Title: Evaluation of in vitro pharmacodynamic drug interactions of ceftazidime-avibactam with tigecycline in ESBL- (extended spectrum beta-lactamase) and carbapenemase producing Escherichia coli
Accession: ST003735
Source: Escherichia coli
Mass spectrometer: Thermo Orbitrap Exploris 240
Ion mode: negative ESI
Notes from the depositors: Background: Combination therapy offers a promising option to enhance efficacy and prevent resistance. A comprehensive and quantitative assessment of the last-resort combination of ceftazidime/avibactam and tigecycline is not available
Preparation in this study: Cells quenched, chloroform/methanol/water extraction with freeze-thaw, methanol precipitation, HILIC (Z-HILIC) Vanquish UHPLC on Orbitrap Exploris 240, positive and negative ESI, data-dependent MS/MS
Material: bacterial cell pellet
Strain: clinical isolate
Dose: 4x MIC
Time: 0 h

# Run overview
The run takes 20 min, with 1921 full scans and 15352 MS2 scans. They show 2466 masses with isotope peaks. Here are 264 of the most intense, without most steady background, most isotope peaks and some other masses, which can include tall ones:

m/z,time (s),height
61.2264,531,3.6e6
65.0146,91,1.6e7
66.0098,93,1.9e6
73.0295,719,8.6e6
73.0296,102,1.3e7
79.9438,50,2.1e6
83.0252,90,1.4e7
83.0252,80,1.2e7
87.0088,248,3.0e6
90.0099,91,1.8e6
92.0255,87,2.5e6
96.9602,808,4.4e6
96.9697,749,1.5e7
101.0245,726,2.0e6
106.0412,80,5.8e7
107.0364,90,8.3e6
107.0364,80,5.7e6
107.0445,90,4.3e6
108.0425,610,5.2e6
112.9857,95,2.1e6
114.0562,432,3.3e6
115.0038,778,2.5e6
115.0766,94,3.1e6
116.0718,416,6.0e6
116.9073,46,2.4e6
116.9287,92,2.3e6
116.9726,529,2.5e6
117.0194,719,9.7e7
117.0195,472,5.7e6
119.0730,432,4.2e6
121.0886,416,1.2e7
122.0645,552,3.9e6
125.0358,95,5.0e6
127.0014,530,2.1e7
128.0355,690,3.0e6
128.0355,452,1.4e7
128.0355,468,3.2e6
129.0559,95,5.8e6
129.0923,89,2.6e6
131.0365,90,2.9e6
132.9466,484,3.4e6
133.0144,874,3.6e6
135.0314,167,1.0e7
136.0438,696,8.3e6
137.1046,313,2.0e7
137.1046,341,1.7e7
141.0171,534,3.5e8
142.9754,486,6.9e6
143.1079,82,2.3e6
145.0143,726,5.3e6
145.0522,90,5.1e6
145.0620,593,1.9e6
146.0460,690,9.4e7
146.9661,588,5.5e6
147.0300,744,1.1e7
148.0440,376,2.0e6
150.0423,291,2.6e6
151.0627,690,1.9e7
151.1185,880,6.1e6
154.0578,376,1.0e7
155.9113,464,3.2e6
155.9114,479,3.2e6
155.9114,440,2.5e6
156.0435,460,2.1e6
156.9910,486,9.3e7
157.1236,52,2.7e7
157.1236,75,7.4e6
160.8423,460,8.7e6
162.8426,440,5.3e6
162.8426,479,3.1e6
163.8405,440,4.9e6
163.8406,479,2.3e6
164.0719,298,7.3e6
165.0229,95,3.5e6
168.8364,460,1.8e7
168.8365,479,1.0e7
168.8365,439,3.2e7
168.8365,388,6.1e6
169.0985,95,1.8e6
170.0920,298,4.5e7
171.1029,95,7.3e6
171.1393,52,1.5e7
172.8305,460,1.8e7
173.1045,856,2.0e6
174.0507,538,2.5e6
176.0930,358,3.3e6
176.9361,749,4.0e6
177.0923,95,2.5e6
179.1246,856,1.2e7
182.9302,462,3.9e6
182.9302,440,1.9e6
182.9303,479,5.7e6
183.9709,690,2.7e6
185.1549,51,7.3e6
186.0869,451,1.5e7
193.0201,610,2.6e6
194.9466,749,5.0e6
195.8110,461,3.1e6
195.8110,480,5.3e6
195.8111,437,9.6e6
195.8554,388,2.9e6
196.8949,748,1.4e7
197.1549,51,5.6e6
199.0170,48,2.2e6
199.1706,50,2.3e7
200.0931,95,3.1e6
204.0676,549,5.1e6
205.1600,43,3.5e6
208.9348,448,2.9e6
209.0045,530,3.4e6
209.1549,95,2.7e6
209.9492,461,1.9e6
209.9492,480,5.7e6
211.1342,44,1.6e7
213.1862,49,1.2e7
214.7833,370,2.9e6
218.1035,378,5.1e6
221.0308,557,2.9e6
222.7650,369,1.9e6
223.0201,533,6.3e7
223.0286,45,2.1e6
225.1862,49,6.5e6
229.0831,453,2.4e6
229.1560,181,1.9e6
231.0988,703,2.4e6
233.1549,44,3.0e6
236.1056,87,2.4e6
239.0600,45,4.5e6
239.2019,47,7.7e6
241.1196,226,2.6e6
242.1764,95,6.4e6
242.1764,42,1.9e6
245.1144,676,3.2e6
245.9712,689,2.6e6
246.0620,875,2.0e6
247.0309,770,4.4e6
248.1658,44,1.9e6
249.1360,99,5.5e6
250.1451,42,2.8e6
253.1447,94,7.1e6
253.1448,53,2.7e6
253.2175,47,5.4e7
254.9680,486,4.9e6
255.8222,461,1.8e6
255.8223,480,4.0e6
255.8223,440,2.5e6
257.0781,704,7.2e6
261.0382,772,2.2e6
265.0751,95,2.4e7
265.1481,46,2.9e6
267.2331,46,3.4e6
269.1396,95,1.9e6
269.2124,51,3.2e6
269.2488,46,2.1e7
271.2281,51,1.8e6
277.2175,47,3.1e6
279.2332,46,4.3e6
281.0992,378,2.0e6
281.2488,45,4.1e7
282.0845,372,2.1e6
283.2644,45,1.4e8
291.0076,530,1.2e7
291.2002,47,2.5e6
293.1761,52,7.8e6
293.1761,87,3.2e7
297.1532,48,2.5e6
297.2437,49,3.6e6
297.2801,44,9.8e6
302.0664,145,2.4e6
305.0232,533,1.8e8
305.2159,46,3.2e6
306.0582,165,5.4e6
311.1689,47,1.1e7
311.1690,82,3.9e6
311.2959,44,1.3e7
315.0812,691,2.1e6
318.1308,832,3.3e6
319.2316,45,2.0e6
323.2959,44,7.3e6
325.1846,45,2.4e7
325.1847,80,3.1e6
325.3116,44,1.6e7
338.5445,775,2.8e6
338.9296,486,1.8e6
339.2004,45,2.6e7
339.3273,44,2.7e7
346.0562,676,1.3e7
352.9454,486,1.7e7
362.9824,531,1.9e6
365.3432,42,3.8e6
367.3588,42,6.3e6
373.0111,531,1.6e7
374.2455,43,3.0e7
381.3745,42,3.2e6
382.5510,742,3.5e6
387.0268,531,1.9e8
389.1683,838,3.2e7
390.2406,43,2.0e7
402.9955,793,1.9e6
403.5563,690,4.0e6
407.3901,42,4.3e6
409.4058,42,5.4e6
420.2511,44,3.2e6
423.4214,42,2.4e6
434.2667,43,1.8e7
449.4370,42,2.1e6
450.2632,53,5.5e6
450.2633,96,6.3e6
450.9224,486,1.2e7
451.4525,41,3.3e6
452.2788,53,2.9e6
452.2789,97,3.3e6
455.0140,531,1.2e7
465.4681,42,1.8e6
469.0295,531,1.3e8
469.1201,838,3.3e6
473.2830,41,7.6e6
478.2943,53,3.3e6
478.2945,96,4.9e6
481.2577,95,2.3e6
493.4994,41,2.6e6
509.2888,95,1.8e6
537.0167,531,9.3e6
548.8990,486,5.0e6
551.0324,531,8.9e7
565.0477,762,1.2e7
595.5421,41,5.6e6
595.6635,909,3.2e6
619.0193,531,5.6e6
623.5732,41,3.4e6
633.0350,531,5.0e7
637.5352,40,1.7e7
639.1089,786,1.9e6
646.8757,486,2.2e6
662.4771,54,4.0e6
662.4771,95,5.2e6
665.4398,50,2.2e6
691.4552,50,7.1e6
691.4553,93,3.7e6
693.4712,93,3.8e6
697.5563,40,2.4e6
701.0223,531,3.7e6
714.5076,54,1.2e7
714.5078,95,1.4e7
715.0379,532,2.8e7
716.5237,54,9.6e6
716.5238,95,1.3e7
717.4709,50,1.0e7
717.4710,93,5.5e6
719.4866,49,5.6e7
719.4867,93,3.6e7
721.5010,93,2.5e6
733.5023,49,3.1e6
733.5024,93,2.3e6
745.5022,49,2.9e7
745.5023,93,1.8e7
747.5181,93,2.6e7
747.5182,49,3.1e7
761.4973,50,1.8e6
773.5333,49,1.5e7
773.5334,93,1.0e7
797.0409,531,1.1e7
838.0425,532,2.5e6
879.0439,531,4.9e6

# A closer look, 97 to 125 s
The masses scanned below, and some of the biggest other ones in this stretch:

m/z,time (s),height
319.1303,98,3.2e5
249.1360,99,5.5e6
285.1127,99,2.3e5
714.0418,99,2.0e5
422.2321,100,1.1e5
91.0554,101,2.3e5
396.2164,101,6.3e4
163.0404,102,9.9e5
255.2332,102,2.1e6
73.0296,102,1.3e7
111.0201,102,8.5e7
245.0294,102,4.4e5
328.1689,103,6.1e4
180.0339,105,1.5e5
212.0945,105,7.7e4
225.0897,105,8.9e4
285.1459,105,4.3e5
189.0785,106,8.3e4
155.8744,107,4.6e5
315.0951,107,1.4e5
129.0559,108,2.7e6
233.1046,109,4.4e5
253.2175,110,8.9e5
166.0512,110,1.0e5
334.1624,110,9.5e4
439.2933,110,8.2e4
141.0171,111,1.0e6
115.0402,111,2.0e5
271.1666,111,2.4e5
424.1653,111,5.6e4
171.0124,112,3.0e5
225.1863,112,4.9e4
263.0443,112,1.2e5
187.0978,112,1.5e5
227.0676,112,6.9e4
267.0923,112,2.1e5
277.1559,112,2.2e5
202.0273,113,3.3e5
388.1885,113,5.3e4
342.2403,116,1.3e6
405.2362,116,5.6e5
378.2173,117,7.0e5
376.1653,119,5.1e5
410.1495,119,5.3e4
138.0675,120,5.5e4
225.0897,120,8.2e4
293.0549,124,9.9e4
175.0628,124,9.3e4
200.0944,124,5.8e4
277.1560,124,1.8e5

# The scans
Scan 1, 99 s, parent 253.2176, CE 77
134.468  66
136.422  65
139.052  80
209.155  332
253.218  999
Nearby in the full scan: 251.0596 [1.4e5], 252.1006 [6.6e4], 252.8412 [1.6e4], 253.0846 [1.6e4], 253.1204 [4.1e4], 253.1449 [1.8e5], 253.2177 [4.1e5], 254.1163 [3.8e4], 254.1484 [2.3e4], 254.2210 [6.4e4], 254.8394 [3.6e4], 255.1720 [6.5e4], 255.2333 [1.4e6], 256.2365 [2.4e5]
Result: C16H29O2-; most likely C16H30O2 as [M-H]-. No structure assigned. A better scan would help confirm this.
Fragment ions:
  253.218 C16H29O2- precursor
  209.155 C13H21O2-

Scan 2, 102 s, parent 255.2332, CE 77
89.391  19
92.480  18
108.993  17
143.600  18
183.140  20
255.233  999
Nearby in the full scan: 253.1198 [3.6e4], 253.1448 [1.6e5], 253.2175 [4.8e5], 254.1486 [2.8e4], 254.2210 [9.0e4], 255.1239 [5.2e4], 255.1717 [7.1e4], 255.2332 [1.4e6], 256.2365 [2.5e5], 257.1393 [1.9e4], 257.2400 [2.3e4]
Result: Ion formula C16H31O2-; adduct and structure open. A better scan would help confirm this.

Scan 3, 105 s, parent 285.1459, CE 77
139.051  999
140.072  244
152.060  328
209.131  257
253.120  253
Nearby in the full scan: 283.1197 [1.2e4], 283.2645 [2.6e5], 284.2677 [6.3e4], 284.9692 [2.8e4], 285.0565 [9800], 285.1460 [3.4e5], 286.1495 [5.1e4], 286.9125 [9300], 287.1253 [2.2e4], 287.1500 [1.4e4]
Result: C13H21N2O5-; most likely C13H22N2O5 as [M-H]-. No structure assigned. Likely class: Carboxylic acids and derivatives.
Fragment ions:
  253.120 C12H17N2O4-
  209.131 C11H17N2O2-
  152.060 C7H8N2O2-•
  140.072 C7H10NO2-
  139.051 C6H7N2O2-

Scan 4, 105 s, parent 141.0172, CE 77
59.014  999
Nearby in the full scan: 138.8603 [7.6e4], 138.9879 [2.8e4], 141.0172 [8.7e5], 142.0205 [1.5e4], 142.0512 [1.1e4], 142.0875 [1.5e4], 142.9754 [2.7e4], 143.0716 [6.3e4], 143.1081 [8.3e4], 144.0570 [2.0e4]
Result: Best ion formula, uncertain: C4H6NaO4-. This ion alone may not settle the call.
Fragment ions:
  59.014 C2H3O2-

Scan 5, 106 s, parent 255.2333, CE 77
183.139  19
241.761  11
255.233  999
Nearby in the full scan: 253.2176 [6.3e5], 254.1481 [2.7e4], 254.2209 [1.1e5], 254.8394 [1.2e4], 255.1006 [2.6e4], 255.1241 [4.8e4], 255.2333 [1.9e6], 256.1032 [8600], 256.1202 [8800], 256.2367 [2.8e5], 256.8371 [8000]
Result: Ion formula C16H31O2-; adduct and structure open. A better scan would help confirm this.
Fragment ions:
  255.233 C16H31O2- precursor
  183.139 C11H19O2-

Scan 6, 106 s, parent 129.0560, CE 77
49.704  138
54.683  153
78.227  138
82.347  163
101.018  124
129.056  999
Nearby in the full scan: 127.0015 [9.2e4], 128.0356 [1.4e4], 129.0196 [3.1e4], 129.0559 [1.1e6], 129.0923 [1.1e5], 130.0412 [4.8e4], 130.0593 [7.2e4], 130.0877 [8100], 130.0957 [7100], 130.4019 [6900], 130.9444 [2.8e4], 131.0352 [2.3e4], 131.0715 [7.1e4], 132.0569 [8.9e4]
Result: Ion formula C6H9O3-; adduct and structure open. A better scan would help confirm this.

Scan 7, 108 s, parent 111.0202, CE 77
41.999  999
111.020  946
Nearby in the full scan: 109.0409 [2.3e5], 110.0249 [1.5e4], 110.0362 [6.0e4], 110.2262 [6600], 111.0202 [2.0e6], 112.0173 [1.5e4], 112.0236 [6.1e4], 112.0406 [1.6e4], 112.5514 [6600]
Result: Ion formula C4H3N2O2-; adduct and structure open. A better scan would help confirm this.
Fragment ions:
  111.020 C4H3N2O2- precursor
  41.999 CNO-

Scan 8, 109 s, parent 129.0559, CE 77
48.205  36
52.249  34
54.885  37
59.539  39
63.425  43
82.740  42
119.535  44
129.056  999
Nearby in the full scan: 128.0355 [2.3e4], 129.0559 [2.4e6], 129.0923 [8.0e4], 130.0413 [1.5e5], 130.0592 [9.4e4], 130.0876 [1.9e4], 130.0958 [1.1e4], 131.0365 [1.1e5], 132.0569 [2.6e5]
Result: Ion formula C6H9O3-; adduct and structure open. A better scan would help confirm this.

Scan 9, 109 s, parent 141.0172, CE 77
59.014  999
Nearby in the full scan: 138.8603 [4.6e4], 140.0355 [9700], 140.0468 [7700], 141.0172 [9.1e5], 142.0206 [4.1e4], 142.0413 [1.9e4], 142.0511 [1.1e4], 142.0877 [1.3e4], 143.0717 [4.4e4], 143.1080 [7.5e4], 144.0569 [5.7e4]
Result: Best ion formula, uncertain: C4H6NaO4-. This ion alone may not settle the call.
Fragment ions:
  59.014 C2H3O2-

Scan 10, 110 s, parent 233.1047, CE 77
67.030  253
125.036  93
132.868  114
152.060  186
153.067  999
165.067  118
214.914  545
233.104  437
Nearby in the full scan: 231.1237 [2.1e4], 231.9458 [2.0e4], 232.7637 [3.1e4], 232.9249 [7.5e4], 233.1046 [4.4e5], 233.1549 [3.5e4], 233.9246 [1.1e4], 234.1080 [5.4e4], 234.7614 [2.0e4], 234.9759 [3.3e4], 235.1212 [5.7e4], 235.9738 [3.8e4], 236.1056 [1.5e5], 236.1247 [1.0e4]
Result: Ion formula C11H13N4O2-; adduct and structure open. Likely class: Carboxylic acids and derivatives.
Fragment ions:
  233.104 C11H13N4O2- precursor
  165.067 C8H9N2O2-
  153.067 C7H9N2O2-
  152.060 C7H8N2O2-•
  125.036 C5H5N2O2-
  67.030 C3H3N2-

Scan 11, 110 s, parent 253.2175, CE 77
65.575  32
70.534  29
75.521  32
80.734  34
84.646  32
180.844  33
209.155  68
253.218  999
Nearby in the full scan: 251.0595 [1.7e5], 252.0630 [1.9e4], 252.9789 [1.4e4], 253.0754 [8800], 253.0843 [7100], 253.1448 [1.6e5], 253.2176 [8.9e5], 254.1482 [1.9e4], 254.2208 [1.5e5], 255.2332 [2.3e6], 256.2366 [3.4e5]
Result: Ion formula C16H29O2-; adduct and structure open. A better scan would help confirm this.

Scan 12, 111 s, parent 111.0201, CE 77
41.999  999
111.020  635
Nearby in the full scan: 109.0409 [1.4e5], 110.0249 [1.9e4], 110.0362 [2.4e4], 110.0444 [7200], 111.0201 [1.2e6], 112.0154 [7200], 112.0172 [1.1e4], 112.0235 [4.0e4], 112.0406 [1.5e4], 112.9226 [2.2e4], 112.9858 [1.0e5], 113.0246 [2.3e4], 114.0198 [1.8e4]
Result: Ion formula C4H3N2O2-; adduct and structure open. A better scan would help confirm this.
Fragment ions:
  111.020 C4H3N2O2- precursor
  41.999 CNO-

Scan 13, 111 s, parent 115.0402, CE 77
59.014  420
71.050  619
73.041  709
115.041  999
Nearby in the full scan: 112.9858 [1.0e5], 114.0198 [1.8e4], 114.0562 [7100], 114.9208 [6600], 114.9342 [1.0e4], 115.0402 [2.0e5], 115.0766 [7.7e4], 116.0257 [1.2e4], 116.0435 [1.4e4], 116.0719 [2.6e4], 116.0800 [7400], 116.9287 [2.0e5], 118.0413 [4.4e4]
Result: C5H7O3-; most likely C5H8O3 as [M-H]-. No structure assigned.
Fragment ions:
  115.041 C5H7O3- precursor
  71.050 C4H7O-
  59.014 C2H3O2-
Ranked candidates for C5H8O3 [M-H]-:
  5-oxopentanoate, O=CCCCC(=O)O 0.12
  4-hydroxypent-3-enoic acid, CC(O)=CCC(=O)O 0.05
  other 0.83

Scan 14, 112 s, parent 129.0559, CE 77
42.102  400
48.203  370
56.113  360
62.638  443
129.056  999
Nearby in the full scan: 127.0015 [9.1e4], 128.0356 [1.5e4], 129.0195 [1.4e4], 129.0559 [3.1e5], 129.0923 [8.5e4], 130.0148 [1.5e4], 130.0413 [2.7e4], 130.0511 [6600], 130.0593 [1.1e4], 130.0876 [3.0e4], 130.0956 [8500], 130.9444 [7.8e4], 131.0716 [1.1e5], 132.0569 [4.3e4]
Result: Ion formula C6H9O3-; adduct and structure open. A better scan would help confirm this.

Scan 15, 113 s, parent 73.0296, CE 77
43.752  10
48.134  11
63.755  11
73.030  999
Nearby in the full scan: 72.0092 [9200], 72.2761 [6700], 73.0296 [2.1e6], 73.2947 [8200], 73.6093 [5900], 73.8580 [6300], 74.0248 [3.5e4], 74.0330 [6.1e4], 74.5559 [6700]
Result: Ion formula C3H5O2-; adduct and structure open. A better scan would help confirm this.

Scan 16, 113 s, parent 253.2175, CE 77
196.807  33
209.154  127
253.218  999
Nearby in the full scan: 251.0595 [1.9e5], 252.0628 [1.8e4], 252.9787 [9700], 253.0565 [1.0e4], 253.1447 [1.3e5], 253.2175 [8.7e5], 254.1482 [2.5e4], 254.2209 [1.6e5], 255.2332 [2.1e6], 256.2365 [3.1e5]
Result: Ion formula C16H29O2-; adduct and structure open. A better scan would help confirm this.

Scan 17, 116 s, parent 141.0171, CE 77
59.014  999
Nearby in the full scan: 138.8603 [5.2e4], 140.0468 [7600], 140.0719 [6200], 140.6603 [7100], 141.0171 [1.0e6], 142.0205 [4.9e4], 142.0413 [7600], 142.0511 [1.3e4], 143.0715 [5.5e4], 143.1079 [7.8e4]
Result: Best ion formula, uncertain: C4H6NaO4-. This ion alone may not settle the call.
Fragment ions:
  59.014 C2H3O2-

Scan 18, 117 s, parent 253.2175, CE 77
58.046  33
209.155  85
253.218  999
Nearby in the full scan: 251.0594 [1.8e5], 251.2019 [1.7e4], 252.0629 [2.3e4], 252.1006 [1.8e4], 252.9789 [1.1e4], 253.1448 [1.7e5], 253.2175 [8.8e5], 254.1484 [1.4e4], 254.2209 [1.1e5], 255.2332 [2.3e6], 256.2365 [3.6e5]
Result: C16H29O2-; most likely C16H30O2 as [M-H]-. No structure assigned. A better scan would help confirm this.
Fragment ions:
  253.218 C16H29O2- precursor
  209.155 C13H21O2-

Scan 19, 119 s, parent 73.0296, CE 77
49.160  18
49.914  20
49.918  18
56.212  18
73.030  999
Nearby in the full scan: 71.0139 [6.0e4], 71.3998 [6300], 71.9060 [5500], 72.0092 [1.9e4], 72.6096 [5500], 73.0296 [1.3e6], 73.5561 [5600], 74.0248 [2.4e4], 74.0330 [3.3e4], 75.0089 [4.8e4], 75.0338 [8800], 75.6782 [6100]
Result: Ion formula C3H5O2-; adduct and structure open. A better scan would help confirm this.

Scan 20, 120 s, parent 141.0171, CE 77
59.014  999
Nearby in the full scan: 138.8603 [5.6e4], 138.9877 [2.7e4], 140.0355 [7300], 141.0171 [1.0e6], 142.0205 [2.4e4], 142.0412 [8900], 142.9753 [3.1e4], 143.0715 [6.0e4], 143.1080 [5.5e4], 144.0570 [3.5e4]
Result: Best ion formula, uncertain: C4H6NaO4-. This ion alone may not settle the call.
Fragment ions:
  59.014 C2H3O2-

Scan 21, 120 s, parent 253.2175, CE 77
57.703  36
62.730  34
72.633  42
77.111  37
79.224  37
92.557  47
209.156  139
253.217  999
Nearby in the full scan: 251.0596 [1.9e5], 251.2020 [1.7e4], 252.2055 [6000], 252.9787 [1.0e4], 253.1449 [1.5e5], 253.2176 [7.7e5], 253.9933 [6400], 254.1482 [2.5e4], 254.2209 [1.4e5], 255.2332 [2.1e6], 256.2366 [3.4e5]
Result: Ion formula C16H29O2-; adduct and structure open. A better scan would help confirm this.

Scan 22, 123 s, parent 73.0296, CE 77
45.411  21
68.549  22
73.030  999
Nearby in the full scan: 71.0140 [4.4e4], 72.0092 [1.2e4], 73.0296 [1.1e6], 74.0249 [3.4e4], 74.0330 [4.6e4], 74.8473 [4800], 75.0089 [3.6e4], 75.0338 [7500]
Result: Ion formula C3H5O2-; adduct and structure open. A better scan would help confirm this.

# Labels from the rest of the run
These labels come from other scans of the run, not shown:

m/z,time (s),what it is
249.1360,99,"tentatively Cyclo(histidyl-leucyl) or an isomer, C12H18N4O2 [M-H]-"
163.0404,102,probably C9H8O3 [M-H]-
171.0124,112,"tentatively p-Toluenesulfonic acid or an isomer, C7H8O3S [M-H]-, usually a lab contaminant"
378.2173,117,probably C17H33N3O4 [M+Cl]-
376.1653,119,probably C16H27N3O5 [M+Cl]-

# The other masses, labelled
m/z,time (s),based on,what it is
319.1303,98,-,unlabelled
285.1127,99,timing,probably [M+Cl]- of the molecule that gives 249.1360 (tentatively Cyclo(histidyl-leucyl) or an isomer)
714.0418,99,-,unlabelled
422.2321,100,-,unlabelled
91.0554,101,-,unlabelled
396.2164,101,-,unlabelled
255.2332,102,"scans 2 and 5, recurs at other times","probably C16H31O2- (perhaps background, or a peak's tail)"
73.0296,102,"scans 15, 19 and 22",probably C3H5O2-
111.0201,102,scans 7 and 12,probably C4H3N2O2-
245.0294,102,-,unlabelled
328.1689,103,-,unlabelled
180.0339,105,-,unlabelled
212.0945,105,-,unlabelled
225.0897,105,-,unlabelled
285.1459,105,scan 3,probably C13H22N2O5 [M-H]-
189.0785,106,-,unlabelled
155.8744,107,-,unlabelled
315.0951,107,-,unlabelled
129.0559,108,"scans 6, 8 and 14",probably C6H9O3-
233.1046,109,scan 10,C11H13N4O2-
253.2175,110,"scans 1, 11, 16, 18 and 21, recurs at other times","probably C16H30O2 [M-H]- (perhaps background, or a peak's tail)"
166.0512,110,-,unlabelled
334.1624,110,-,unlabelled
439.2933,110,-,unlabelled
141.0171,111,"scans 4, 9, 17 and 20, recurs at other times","tentatively C4H6NaO4- (perhaps background, or a peak's tail)"
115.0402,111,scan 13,probably C5H8O3 [M-H]-
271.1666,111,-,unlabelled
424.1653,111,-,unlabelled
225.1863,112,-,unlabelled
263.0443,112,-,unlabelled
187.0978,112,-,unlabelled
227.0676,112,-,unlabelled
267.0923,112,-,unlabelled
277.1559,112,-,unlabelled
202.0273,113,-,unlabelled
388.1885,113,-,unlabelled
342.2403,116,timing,probably [M-H]- of the molecule that gives 378.2173 (C17H33N3O4)
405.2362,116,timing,probably [M+NO3]- of the molecule that gives 378.2173 (C17H33N3O4)
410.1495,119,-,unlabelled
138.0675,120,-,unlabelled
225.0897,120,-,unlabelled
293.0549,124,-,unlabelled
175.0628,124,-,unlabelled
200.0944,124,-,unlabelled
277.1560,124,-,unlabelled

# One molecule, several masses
- At 99 s, 2 masses probably come from one molecule, tentatively Cyclo(histidyl-leucyl) or an isomer (C12H18N4O2): 249.1360 [M-H]- and 285.1127 [M+Cl]-.
- At 117 s, 3 masses probably come from one molecule, C17H33N3O4: 378.2173 [M+Cl]-, 342.2403 [M-H]- and 405.2362 [M+NO3]-.